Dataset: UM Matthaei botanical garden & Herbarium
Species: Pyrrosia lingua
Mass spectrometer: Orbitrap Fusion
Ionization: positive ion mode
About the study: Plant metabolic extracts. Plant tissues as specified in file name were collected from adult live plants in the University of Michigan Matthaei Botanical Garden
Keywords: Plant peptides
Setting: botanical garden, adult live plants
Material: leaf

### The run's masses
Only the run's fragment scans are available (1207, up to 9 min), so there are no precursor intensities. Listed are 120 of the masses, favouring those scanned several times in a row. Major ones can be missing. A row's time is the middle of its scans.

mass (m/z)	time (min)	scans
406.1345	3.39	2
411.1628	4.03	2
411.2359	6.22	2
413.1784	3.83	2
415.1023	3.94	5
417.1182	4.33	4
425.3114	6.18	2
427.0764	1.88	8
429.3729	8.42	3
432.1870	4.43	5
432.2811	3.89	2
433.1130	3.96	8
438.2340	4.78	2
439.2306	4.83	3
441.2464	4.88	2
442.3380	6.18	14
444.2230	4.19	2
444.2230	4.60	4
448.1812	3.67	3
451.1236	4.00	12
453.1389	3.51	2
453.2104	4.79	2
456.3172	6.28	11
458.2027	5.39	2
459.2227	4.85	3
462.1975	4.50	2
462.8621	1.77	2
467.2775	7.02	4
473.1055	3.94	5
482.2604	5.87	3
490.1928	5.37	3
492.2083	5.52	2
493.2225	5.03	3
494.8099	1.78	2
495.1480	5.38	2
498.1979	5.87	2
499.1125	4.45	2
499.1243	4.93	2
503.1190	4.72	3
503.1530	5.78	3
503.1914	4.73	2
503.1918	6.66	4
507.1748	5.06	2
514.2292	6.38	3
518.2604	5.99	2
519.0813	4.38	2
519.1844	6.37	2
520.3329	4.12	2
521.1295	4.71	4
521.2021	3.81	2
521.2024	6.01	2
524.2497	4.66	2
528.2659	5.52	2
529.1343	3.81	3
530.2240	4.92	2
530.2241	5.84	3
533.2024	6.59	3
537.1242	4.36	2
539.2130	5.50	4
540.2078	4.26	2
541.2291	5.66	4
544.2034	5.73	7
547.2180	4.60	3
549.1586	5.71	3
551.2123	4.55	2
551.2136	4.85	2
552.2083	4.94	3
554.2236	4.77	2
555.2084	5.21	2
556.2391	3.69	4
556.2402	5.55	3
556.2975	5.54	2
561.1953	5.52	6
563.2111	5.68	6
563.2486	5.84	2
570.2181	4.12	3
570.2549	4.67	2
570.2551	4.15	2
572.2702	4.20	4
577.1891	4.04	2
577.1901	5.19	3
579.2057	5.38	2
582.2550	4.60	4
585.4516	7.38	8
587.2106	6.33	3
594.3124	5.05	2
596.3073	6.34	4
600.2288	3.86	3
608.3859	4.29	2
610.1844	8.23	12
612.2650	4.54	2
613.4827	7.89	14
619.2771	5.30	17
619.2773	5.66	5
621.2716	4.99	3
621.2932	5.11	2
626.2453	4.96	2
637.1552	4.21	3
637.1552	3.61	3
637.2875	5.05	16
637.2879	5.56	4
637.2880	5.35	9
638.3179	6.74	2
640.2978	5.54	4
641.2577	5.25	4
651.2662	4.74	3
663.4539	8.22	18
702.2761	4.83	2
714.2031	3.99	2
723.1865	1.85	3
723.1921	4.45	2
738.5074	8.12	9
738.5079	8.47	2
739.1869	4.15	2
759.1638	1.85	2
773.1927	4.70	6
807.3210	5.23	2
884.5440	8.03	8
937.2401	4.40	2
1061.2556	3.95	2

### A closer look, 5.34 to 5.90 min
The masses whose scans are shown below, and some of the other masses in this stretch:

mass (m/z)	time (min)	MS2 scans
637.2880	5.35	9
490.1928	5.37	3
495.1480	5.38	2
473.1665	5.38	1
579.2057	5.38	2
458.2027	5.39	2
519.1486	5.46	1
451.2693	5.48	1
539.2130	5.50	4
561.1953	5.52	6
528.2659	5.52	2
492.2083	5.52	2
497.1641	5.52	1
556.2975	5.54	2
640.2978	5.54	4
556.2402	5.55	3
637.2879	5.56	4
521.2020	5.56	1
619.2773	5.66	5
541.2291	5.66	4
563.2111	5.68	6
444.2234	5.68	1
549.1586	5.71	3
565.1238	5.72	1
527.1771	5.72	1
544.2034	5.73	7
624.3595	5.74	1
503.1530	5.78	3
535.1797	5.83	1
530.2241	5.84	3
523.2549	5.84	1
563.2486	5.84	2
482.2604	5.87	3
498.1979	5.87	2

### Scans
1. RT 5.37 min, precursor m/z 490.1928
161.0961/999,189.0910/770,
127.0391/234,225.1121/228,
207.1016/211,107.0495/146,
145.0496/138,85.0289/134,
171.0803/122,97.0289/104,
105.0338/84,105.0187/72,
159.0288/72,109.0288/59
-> Ion C21H32NO12+, likely [M+NH4]+ of C21H28O12; structure open. Confidence 0.96.
Peak assignments:
  m/z 225.1121 C12H17O4+
  m/z 207.1016 C12H15O3+
  m/z 189.0910 C12H13O2+
  m/z 171.0803 C12H11O+
  m/z 161.0961 C11H13O+
  m/z 159.0288 C6H7O5+
  m/z 145.0496 C6H9O4+
  m/z 127.0391 C6H7O3+
  m/z 109.0288 C6H5O2+
  m/z 107.0495 C7H7O+
  m/z 105.0338 C7H5O+
  m/z 105.0187 C3H5O4+
  m/z 97.0289 C5H5O2+
  m/z 85.0289 C4H5O2+

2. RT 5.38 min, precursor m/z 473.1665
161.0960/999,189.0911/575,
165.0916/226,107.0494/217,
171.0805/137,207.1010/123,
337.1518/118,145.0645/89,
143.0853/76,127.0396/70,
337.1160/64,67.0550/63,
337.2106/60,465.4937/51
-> Elutes with scan 1, and the two masses fit one molecule, C21H28O12, as [M+NH4]+ there and [M+H]+ here. That would make the ion C21H29O12+.
Peak assignments:
  m/z 207.1010 C12H15O3+
  m/z 189.0911 C12H13O2+
  m/z 171.0805 C12H11O+
  m/z 165.0916 C10H13O2+
  m/z 161.0960 C11H13O+
  m/z 145.0645 C10H9O+
  m/z 143.0853 C11H11+
  m/z 127.0396 C6H7O3+
  m/z 107.0494 C7H7O+
  m/z 67.0550 C5H7+

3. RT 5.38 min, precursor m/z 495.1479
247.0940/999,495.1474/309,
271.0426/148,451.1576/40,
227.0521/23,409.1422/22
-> Appears at about the same time as scan 1, and together they fit one molecule, C21H28O12, as [M+NH4]+ there and [M+Na]+ here. The ion is then C21H28NaO12+.
Peak assignments:
  m/z 495.1474 C21H28NaO12+ (precursor)
  m/z 451.1576 C20H28NaO10+ loss of CO2
  m/z 271.0426 C9H12NaO8+
  m/z 247.0940 C12H16NaO4+

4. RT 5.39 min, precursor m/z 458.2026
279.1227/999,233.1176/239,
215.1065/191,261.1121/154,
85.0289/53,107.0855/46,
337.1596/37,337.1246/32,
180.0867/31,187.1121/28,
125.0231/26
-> Ion C21H32NO10+, likely [M+NH4]+ of C21H28O10; structure open. Confidence 0.97.
Peak assignments:
  m/z 279.1227 C15H19O5+
  m/z 261.1121 C15H17O4+
  m/z 233.1176 C14H17O3+
  m/z 215.1065 C14H15O2+
  m/z 107.0855 C8H11+
  m/z 85.0289 C4H5O2+

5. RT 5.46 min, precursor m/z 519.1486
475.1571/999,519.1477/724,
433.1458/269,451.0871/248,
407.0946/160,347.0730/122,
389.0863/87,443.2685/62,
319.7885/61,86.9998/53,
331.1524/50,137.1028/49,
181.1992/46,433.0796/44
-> Tentative composition C23H28NaO12+. Confidence 0.74.
Peak assignments:
  m/z 519.1477 C23H28NaO12+ (precursor)
  m/z 475.1571 C22H28NaO10+ loss of CO2
  m/z 407.0946 C17H20NaO10+
  m/z 331.1524 C17H24NaO5+

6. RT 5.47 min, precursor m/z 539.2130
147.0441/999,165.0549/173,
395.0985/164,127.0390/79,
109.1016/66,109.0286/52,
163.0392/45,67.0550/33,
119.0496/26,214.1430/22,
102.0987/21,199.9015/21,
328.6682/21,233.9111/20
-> Ion C26H35O12+, likely [M+H]+ of C26H34O12; structure open. Confidence 0.82.
Peak assignments:
  m/z 395.0985 C18H19O10+
  m/z 165.0549 C9H9O3+
  m/z 163.0392 C9H7O3+
  m/z 147.0441 C9H7O2+
  m/z 127.0390 C6H7O3+
  m/z 109.1016 C8H13+
  m/z 109.0286 C6H5O2+

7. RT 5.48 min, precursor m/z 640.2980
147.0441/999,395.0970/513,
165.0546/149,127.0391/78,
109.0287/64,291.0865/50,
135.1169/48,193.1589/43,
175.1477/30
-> Ion C31H46NO13+, likely [M+NH4]+ of C31H42O13; structure open. Confidence 0.98.
Peak assignments:
  m/z 395.0970 C18H19O10+
  m/z 291.0865 C15H15O6+
  m/z 193.1589 C13H21O+
  m/z 165.0546 C9H9O3+
  m/z 147.0441 C9H7O2+
  m/z 135.1169 C10H15+
  m/z 127.0391 C6H7O3+
  m/z 109.0287 C6H5O2+

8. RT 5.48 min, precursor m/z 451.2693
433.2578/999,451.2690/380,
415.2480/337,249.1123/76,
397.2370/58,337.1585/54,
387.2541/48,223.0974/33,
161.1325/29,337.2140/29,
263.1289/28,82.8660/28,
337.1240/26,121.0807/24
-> Tentative composition C25H39O7+. Confidence 0.85.
Peak assignments:
  m/z 451.2690 C25H39O7+ (precursor)
  m/z 433.2578 C25H37O6+ loss of H2O
  m/z 415.2480 C25H35O5+ loss of 2 H2O
  m/z 397.2370 C25H33O4+ loss of 3 H2O
  m/z 387.2541 C24H35O4+ loss of CH2O2 + H2O
  m/z 249.1123 C14H17O4+

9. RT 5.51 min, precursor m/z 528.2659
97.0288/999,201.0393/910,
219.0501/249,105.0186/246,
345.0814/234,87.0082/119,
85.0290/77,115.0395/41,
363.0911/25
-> Ion C22H42NO13+, likely [M+NH4]+ of C22H38O13; structure open. Confidence 0.99.
Peak assignments:
  m/z 219.0501 C8H11O7+
  m/z 201.0393 C8H9O6+
  m/z 115.0395 C5H7O3+
  m/z 105.0186 C3H5O4+
  m/z 97.0288 C5H5O2+
  m/z 87.0082 C3H3O3+
  m/z 85.0290 C4H5O2+

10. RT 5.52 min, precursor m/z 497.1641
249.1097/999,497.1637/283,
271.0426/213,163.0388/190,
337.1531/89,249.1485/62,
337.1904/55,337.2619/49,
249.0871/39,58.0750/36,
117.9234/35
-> Tentative composition C21H30NaO12+. Confidence 0.88.
Peak assignments:
  m/z 497.1637 C21H30NaO12+ (precursor)
  m/z 271.0426 C9H12NaO8+
  m/z 249.1485 C15H21O3+
  m/z 249.1097 C12H18NaO4+
  m/z 163.0388 C9H7O3+

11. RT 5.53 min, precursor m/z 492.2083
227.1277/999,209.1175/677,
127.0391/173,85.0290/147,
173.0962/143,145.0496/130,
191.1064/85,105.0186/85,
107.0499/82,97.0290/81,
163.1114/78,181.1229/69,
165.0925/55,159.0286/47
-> Ion C21H34NO12+, likely [M+NH4]+ of C21H30O12; structure open. Confidence 0.98.
Peak assignments:
  m/z 227.1277 C12H19O4+
  m/z 209.1175 C12H17O3+
  m/z 191.1064 C12H15O2+
  m/z 181.1229 C11H17O2+
  m/z 173.0962 C12H13O+
  m/z 163.1114 C11H15O+
  m/z 159.0286 C6H7O5+
  m/z 145.0496 C6H9O4+
  m/z 127.0391 C6H7O3+
  m/z 107.0499 C7H7O+
  m/z 105.0186 C3H5O4+
  m/z 97.0290 C5H5O2+
  m/z 85.0290 C4H5O2+
Structure candidates for C21H30O12 [M+NH4]+, most likely first:
  O=C(O)CC(=O)OCC1OC(OCCC=CCC2C(=O)CCC2CC(=O)O)C(O)C(O)C1O (in silico) (0.12)
  something else (0.88)

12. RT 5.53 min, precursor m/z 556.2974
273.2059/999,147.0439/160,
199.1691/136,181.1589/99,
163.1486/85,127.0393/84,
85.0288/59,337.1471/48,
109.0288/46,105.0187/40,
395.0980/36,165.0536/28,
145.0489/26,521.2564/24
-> Ion C24H46NO13+, likely [M+NH4]+ of C24H42O13; structure open. This scan alone may not settle the call. Confidence 0.88.
Peak assignments:
  m/z 273.2059 C15H29O4+
  m/z 199.1691 C12H23O2+
  m/z 181.1589 C12H21O+
  m/z 163.1486 C12H19+
  m/z 147.0439 C9H7O2+
  m/z 127.0393 C6H7O3+
  m/z 109.0288 C6H5O2+
  m/z 105.0187 C3H5O4+
  m/z 85.0288 C4H5O2+

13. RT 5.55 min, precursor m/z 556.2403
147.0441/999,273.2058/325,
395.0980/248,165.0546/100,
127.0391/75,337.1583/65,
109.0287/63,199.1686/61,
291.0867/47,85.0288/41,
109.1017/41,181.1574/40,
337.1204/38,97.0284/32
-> Comes out with scan 6, and together they fit one molecule, C26H34O12, as [M+H]+ there and [M+NH4]+ here. That would make the ion C26H38NO12+.
Peak assignments:
  m/z 395.0980 C18H19O10+
  m/z 291.0867 C15H15O6+
  m/z 273.2058 C15H29O4+
  m/z 165.0546 C9H9O3+
  m/z 147.0441 C9H7O2+
  m/z 127.0391 C6H7O3+
  m/z 109.1017 C8H13+
  m/z 109.0287 C6H5O2+
  m/z 85.0288 C4H5O2+

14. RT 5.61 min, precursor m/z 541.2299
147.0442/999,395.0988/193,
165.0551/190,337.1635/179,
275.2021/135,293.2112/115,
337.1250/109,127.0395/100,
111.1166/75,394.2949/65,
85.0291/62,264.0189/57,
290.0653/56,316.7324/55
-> The ion is C26H37O12+. Confidence 0.92.
Peak assignments:
  m/z 395.0988 C18H19O10+
  m/z 293.2112 C18H29O3+
  m/z 275.2021 C18H27O2+
  m/z 165.0551 C9H9O3+
  m/z 147.0442 C9H7O2+
  m/z 127.0395 C6H7O3+
  m/z 111.1166 C8H15+
  m/z 85.0291 C4H5O2+

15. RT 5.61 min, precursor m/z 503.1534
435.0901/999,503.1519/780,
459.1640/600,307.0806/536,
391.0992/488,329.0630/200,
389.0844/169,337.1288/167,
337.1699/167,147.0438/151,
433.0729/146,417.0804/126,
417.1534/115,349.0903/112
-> Ion C23H28NaO11+, likely [M+Na]+ of C23H28O11; structure open. Confidence 0.90.
Peak assignments:
  m/z 503.1519 C23H28NaO11+ (precursor)
  m/z 459.1640 C22H28NaO9+ loss of CO2
  m/z 435.0901 C18H20NaO11+ loss of C5H8
  m/z 417.1534 C20H26NaO8+ loss of C3H2O3
  m/z 417.0804 C18H18NaO10+ loss of C5H10O
  m/z 391.0992 C17H20NaO9+
  m/z 389.0844 C17H18NaO9+
  m/z 349.0903 C15H18NaO8+
  m/z 337.1288 C17H21O7+
  m/z 329.0630 C15H14NaO7+
  m/z 147.0438 C9H7O2+

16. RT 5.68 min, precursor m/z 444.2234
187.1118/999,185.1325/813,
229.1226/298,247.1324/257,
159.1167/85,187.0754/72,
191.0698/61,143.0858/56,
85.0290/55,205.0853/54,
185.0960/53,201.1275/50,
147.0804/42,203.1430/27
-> Tentative composition C21H34NO9+. Confidence 0.81.
Peak assignments:
  m/z 247.1324 C15H19O3+
  m/z 229.1226 C15H17O2+
  m/z 201.1275 C14H17O+
  m/z 191.0698 C11H11O3+
  m/z 187.1118 C13H15O+
  m/z 187.0754 C12H11O2+
  m/z 185.1325 C14H17+
  m/z 185.0960 C13H13O+
  m/z 159.1167 C12H15+
  m/z 147.0804 C10H11O+
  m/z 143.0858 C11H11+
  m/z 85.0290 C4H5O2+

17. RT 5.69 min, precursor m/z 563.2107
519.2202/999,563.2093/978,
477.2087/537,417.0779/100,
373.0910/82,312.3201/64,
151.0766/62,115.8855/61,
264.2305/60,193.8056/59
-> Ion C26H36NaO12+, likely [M+Na]+ of C26H36O12; structure open. Confidence 0.95.
Peak assignments:
  m/z 563.2093 C26H36NaO12+ (precursor)
  m/z 519.2202 C25H36NaO10+ loss of CO2
  m/z 477.2087 C23H34NaO9+ loss of C3H2O3
  m/z 373.0910 C17H18NaO8+
  m/z 151.0766 C9H11O2+

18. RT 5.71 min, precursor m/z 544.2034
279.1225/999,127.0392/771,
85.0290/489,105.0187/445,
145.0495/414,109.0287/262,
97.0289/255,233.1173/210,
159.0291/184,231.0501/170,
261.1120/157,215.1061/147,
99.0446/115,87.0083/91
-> Ion C24H34NO13+, likely [M+NH4]+ of C24H30O13; structure open. Confidence 0.99.
Peak assignments:
  m/z 279.1225 C15H19O5+
  m/z 261.1120 C15H17O4+
  m/z 233.1173 C14H17O3+
  m/z 231.0501 C9H11O7+
  m/z 215.1061 C14H15O2+
  m/z 159.0291 C6H7O5+
  m/z 145.0495 C6H9O4+
  m/z 127.0392 C6H7O3+
  m/z 109.0287 C6H5O2+
  m/z 105.0187 C3H5O4+
  m/z 99.0446 C5H7O2+
  m/z 97.0289 C5H5O2+
  m/z 87.0083 C3H3O3+
  m/z 85.0290 C4H5O2+

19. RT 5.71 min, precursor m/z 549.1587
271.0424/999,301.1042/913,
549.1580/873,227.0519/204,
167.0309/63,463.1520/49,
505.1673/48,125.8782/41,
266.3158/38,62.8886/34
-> Elutes with scan 18, and the two masses fit one molecule, C24H30O13, as [M+NH4]+ there and [M+Na]+ here. That would make the ion C24H30NaO13+.
Peak assignments:
  m/z 549.1580 C24H30NaO13+ (precursor)
  m/z 505.1673 C23H30NaO11+ loss of CO2
  m/z 301.1042 C15H18NaO5+
  m/z 271.0424 C9H12NaO8+
  m/z 167.0309 C6H8NaO4+

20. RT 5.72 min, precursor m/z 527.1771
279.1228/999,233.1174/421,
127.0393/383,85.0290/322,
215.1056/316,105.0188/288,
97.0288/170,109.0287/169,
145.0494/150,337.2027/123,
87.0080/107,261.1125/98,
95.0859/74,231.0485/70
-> Elutes with scan 18, and the two masses fit one molecule, C24H30O13, as [M+NH4]+ there and [M+H]+ here. That would make the ion C24H31O13+.
Peak assignments:
  m/z 279.1228 C15H19O5+
  m/z 261.1125 C15H17O4+
  m/z 233.1174 C14H17O3+
  m/z 145.0494 C6H9O4+
  m/z 127.0393 C6H7O3+
  m/z 109.0287 C6H5O2+
  m/z 105.0188 C3H5O4+
  m/z 97.0288 C5H5O2+
  m/z 95.0859 C7H11+
  m/z 87.0080 C3H3O3+
  m/z 85.0290 C4H5O2+

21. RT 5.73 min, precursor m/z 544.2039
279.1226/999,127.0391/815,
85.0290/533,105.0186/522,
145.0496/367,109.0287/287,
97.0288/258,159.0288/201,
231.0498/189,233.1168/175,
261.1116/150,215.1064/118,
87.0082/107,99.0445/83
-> Ion C24H34NO13+, likely [M+NH4]+ of C24H30O13; structure open. Confidence 0.99.
Peak assignments:
  m/z 279.1226 C15H19O5+
  m/z 233.1168 C14H17O3+
  m/z 231.0498 C9H11O7+
  m/z 215.1064 C14H15O2+
  m/z 159.0288 C6H7O5+
  m/z 145.0496 C6H9O4+
  m/z 127.0391 C6H7O3+
  m/z 109.0287 C6H5O2+
  m/z 105.0186 C3H5O4+
  m/z 99.0445 C5H7O2+
  m/z 97.0288 C5H5O2+
  m/z 87.0082 C3H3O3+
  m/z 85.0290 C4H5O2+

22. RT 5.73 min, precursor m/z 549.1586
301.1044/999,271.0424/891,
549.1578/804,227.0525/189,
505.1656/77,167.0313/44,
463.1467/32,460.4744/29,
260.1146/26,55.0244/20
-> Appears at about the same time as scan 18, and together they fit one molecule, C24H30O13, as [M+NH4]+ there and [M+Na]+ here. The ion is then C24H30NaO13+.
Peak assignments:
  m/z 549.1578 C24H30NaO13+ (precursor)
  m/z 301.1044 C15H18NaO5+
  m/z 271.0424 C9H12NaO8+
  m/z 227.0525 C8H12NaO6+
  m/z 167.0313 C6H8NaO4+

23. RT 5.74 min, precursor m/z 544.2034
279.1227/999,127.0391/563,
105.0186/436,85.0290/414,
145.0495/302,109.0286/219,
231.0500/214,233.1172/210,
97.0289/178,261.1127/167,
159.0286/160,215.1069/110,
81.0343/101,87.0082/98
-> Ion C24H34NO13+, likely [M+NH4]+ of C24H30O13; structure open. Confidence 0.99.
Peak assignments:
  m/z 279.1227 C15H19O5+
  m/z 261.1127 C15H17O4+
  m/z 233.1172 C14H17O3+
  m/z 231.0500 C9H11O7+
  m/z 215.1069 C14H15O2+
  m/z 159.0286 C6H7O5+
  m/z 145.0495 C6H9O4+
  m/z 127.0391 C6H7O3+
  m/z 109.0286 C6H5O2+
  m/z 105.0186 C3H5O4+
  m/z 97.0289 C5H5O2+
  m/z 87.0082 C3H3O3+
  m/z 85.0290 C4H5O2+
  m/z 81.0343 C5H5O+

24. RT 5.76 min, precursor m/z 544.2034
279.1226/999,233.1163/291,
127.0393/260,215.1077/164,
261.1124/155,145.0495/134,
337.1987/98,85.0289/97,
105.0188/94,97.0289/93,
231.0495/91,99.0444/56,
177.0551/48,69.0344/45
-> Ion C24H34NO13+, likely [M+NH4]+ of C24H30O13; structure open. Confidence 0.97.
Peak assignments:
  m/z 279.1226 C15H19O5+
  m/z 261.1124 C15H17O4+
  m/z 231.0495 C9H11O7+
  m/z 215.1077 C14H15O2+
  m/z 177.0551 C10H9O3+
  m/z 145.0495 C6H9O4+
  m/z 127.0393 C6H7O3+
  m/z 105.0188 C3H5O4+
  m/z 99.0444 C5H7O2+
  m/z 97.0289 C5H5O2+
  m/z 85.0289 C4H5O2+
  m/z 69.0344 C4H5O+

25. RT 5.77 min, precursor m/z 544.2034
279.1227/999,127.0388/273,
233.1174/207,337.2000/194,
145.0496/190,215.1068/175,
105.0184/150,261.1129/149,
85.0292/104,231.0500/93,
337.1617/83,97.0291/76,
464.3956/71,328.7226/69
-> Ion C24H34NO13+, likely [M+NH4]+ of C24H30O13; structure open. Confidence 0.95.
Peak assignments:
  m/z 279.1227 C15H19O5+
  m/z 261.1129 C15H17O4+
  m/z 233.1174 C14H17O3+
  m/z 231.0500 C9H11O7+
  m/z 215.1068 C14H15O2+
  m/z 145.0496 C6H9O4+
  m/z 127.0388 C6H7O3+
  m/z 105.0184 C3H5O4+
  m/z 97.0291 C5H5O2+
  m/z 85.0292 C4H5O2+

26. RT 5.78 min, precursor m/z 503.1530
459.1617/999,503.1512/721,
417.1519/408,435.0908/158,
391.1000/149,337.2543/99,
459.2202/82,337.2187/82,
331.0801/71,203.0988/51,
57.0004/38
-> Ion C23H28NaO11+, likely [M+Na]+ of C23H28O11; structure open. Confidence 0.96.
Peak assignments:
  m/z 503.1512 C23H28NaO11+ (precursor)
  m/z 459.1617 C22H28NaO9+ loss of CO2
  m/z 435.0908 C18H20NaO11+ loss of C5H8
  m/z 417.1519 C20H26NaO8+ loss of C3H2O3
  m/z 391.1000 C17H20NaO9+
  m/z 331.0801 C15H16NaO7+

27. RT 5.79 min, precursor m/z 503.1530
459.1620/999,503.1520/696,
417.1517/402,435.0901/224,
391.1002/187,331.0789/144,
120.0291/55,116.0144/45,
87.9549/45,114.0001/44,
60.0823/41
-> Ion C23H28NaO11+, likely [M+Na]+ of C23H28O11; structure open. Confidence 0.97.
Peak assignments:
  m/z 503.1520 C23H28NaO11+ (precursor)
  m/z 459.1620 C22H28NaO9+ loss of CO2
  m/z 435.0901 C18H20NaO11+ loss of C5H8
  m/z 417.1517 C20H26NaO8+ loss of C3H2O3
  m/z 391.1002 C17H20NaO9+
  m/z 331.0789 C15H16NaO7+

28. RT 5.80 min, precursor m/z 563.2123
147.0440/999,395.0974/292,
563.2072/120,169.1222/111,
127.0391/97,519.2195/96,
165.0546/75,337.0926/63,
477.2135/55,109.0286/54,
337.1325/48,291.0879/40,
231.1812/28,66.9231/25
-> The ion is C28H35O12+. Confidence 0.95.
Peak assignments:
  m/z 563.2072 C28H35O12+ (precursor)
  m/z 477.2135 C25H33O9+ loss of C3H2O3
  m/z 395.0974 C18H19O10+
  m/z 337.0926 C16H17O8+
  m/z 291.0879 C15H15O6+
  m/z 169.1222 C10H17O2+
  m/z 165.0546 C9H9O3+
  m/z 147.0440 C9H7O2+
  m/z 127.0391 C6H7O3+
  m/z 109.0286 C6H5O2+

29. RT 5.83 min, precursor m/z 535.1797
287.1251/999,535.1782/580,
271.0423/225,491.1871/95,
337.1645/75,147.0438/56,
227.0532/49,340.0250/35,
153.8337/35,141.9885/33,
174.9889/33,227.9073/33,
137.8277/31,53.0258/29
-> Ion C24H32NaO12+, likely [M+Na]+ of C24H32O12; structure open. Confidence 0.96.
Peak assignments:
  m/z 535.1782 C24H32NaO12+ (precursor)
  m/z 337.1645 C18H25O6+
  m/z 287.1251 C15H20NaO4+
  m/z 271.0423 C9H12NaO8+
  m/z 227.0532 C8H12NaO6+
  m/z 147.0438 C9H7O2+

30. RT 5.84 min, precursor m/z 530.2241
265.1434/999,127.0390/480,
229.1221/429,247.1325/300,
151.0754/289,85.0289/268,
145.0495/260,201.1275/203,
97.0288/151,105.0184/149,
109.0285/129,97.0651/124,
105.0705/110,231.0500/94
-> Appears at about the same time as scan 29, and together they fit one molecule, C24H32O12, as [M+Na]+ there and [M+NH4]+ here. The ion is then C24H36NO12+.
Peak assignments:
  m/z 265.1434 C15H21O4+
  m/z 247.1325 C15H19O3+
  m/z 231.0500 C9H11O7+
  m/z 229.1221 C15H17O2+
  m/z 201.1275 C14H17O+
  m/z 151.0754 C9H11O2+
  m/z 145.0495 C6H9O4+
  m/z 127.0390 C6H7O3+
  m/z 109.0285 C6H5O2+
  m/z 105.0705 C8H9+
  m/z 105.0184 C3H5O4+
  m/z 97.0651 C6H9O+
  m/z 97.0288 C5H5O2+
  m/z 85.0289 C4H5O2+

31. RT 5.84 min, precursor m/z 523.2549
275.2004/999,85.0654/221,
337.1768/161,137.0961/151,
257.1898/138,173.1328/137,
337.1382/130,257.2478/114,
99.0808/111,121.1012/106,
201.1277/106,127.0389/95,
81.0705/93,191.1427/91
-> Tentative composition C27H39O10+. This scan alone may not settle the call. Confidence 0.71.
Peak assignments:
  m/z 275.2004 C18H27O2+
  m/z 257.2478 C16H33O2+
  m/z 257.1898 C18H25O+
  m/z 201.1277 C14H17O+
  m/z 191.1427 C13H19O+
  m/z 173.1328 C13H17+
  m/z 137.0961 C9H13O+
  m/z 127.0389 C6H7O3+
  m/z 121.1012 C9H13+
  m/z 99.0808 C6H11O+
  m/z 85.0654 C5H9O+
  m/z 81.0705 C6H9+

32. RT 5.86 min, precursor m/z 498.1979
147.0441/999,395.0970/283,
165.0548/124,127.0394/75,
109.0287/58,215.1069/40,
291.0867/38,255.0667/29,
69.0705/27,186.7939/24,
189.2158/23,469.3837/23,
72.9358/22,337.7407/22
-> Ion C23H32NO11+, likely [M+NH4]+ of C23H28O11; structure open. Confidence 0.97. Likely class: Cinnamic acids and derivatives.
Peak assignments:
  m/z 395.0970 C18H19O10+
  m/z 215.1069 C14H15O2+
  m/z 165.0548 C9H9O3+
  m/z 147.0441 C9H7O2+
  m/z 127.0394 C6H7O3+
  m/z 109.0287 C6H5O2+

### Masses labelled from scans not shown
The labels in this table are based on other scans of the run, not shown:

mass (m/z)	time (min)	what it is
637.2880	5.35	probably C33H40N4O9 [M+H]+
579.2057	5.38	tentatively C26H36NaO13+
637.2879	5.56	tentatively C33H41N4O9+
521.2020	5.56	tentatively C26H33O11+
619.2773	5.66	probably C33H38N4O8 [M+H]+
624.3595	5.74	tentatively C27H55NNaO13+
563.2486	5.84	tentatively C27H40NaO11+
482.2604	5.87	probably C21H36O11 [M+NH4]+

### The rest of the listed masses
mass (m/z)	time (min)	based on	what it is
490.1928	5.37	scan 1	probably C21H28O12 [M+NH4]+
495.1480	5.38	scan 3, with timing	probably [M+Na]+ of the molecule that gives 490.1928 (C21H28O12)
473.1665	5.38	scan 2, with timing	probably [M+H]+ of the molecule that gives 490.1928 (C21H28O12)
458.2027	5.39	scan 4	probably C21H28O10 [M+NH4]+
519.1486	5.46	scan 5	tentatively C23H28NaO12+
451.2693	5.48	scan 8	tentatively C25H39O7+
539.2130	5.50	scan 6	probably C26H34O12 [M+H]+
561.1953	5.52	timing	probably [M+Na]+ of the molecule that gives 539.2130 (C26H34O12)
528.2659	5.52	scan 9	probably C22H38O13 [M+NH4]+
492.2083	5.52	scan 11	probably C21H30O12 [M+NH4]+
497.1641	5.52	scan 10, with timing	probably [M+Na]+ of the molecule that gives 492.2083 (C21H30O12)
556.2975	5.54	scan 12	probably C24H42O13 [M+NH4]+
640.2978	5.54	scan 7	probably C31H42O13 [M+NH4]+
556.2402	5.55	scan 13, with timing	probably [M+NH4]+ of the molecule that gives 539.2130 (C26H34O12)
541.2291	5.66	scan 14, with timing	probably [M+H]+ of the molecule that gives 563.2111 (C26H36O12)
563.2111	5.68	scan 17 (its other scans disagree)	probably C26H36O12 [M+Na]+
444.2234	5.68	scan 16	tentatively C21H34NO9+
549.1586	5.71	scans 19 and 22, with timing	probably [M+Na]+ of the molecule that gives 527.1771 (C24H30O13)
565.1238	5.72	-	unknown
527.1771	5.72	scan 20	probably C24H30O13 [M+H]+
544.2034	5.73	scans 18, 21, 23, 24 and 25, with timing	probably [M+NH4]+ of the molecule that gives 527.1771 (C24H30O13)
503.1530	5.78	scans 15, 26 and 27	probably C23H28O11 [M+Na]+
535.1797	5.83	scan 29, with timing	probably [M+Na]+ of the molecule that gives 530.2241 (C24H32O12)
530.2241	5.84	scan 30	probably C24H32O12 [M+NH4]+
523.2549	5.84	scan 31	tentatively C27H39O10+
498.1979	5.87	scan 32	probably C23H28O11 [M+NH4]+

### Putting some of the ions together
- At 5.37 min, 3 masses probably come from one molecule, C21H28O12: 490.1928 [M+NH4]+, 473.1665 [M+H]+ and 495.1480 [M+Na]+.
- At 5.50 min, 3 masses probably come from one molecule, C26H34O12: 539.2130 [M+H]+, 561.1953 [M+Na]+ and 556.2402 [M+NH4]+.
- At 5.52 min, 2 masses probably come from one molecule, C21H30O12: 492.2083 [M+NH4]+ and 497.1641 [M+Na]+.
- At 5.68 min, 2 masses probably come from one molecule, C26H36O12: 563.2111 [M+Na]+ and 541.2291 [M+H]+.
- At 5.72 min, 3 masses probably come from one molecule, C24H30O13: 527.1771 [M+H]+, 549.1586 [M+Na]+ and 544.2034 [M+NH4]+.
- At 5.84 min, 2 masses probably come from one molecule, C24H32O12: 530.2241 [M+NH4]+ and 535.1797 [M+Na]+.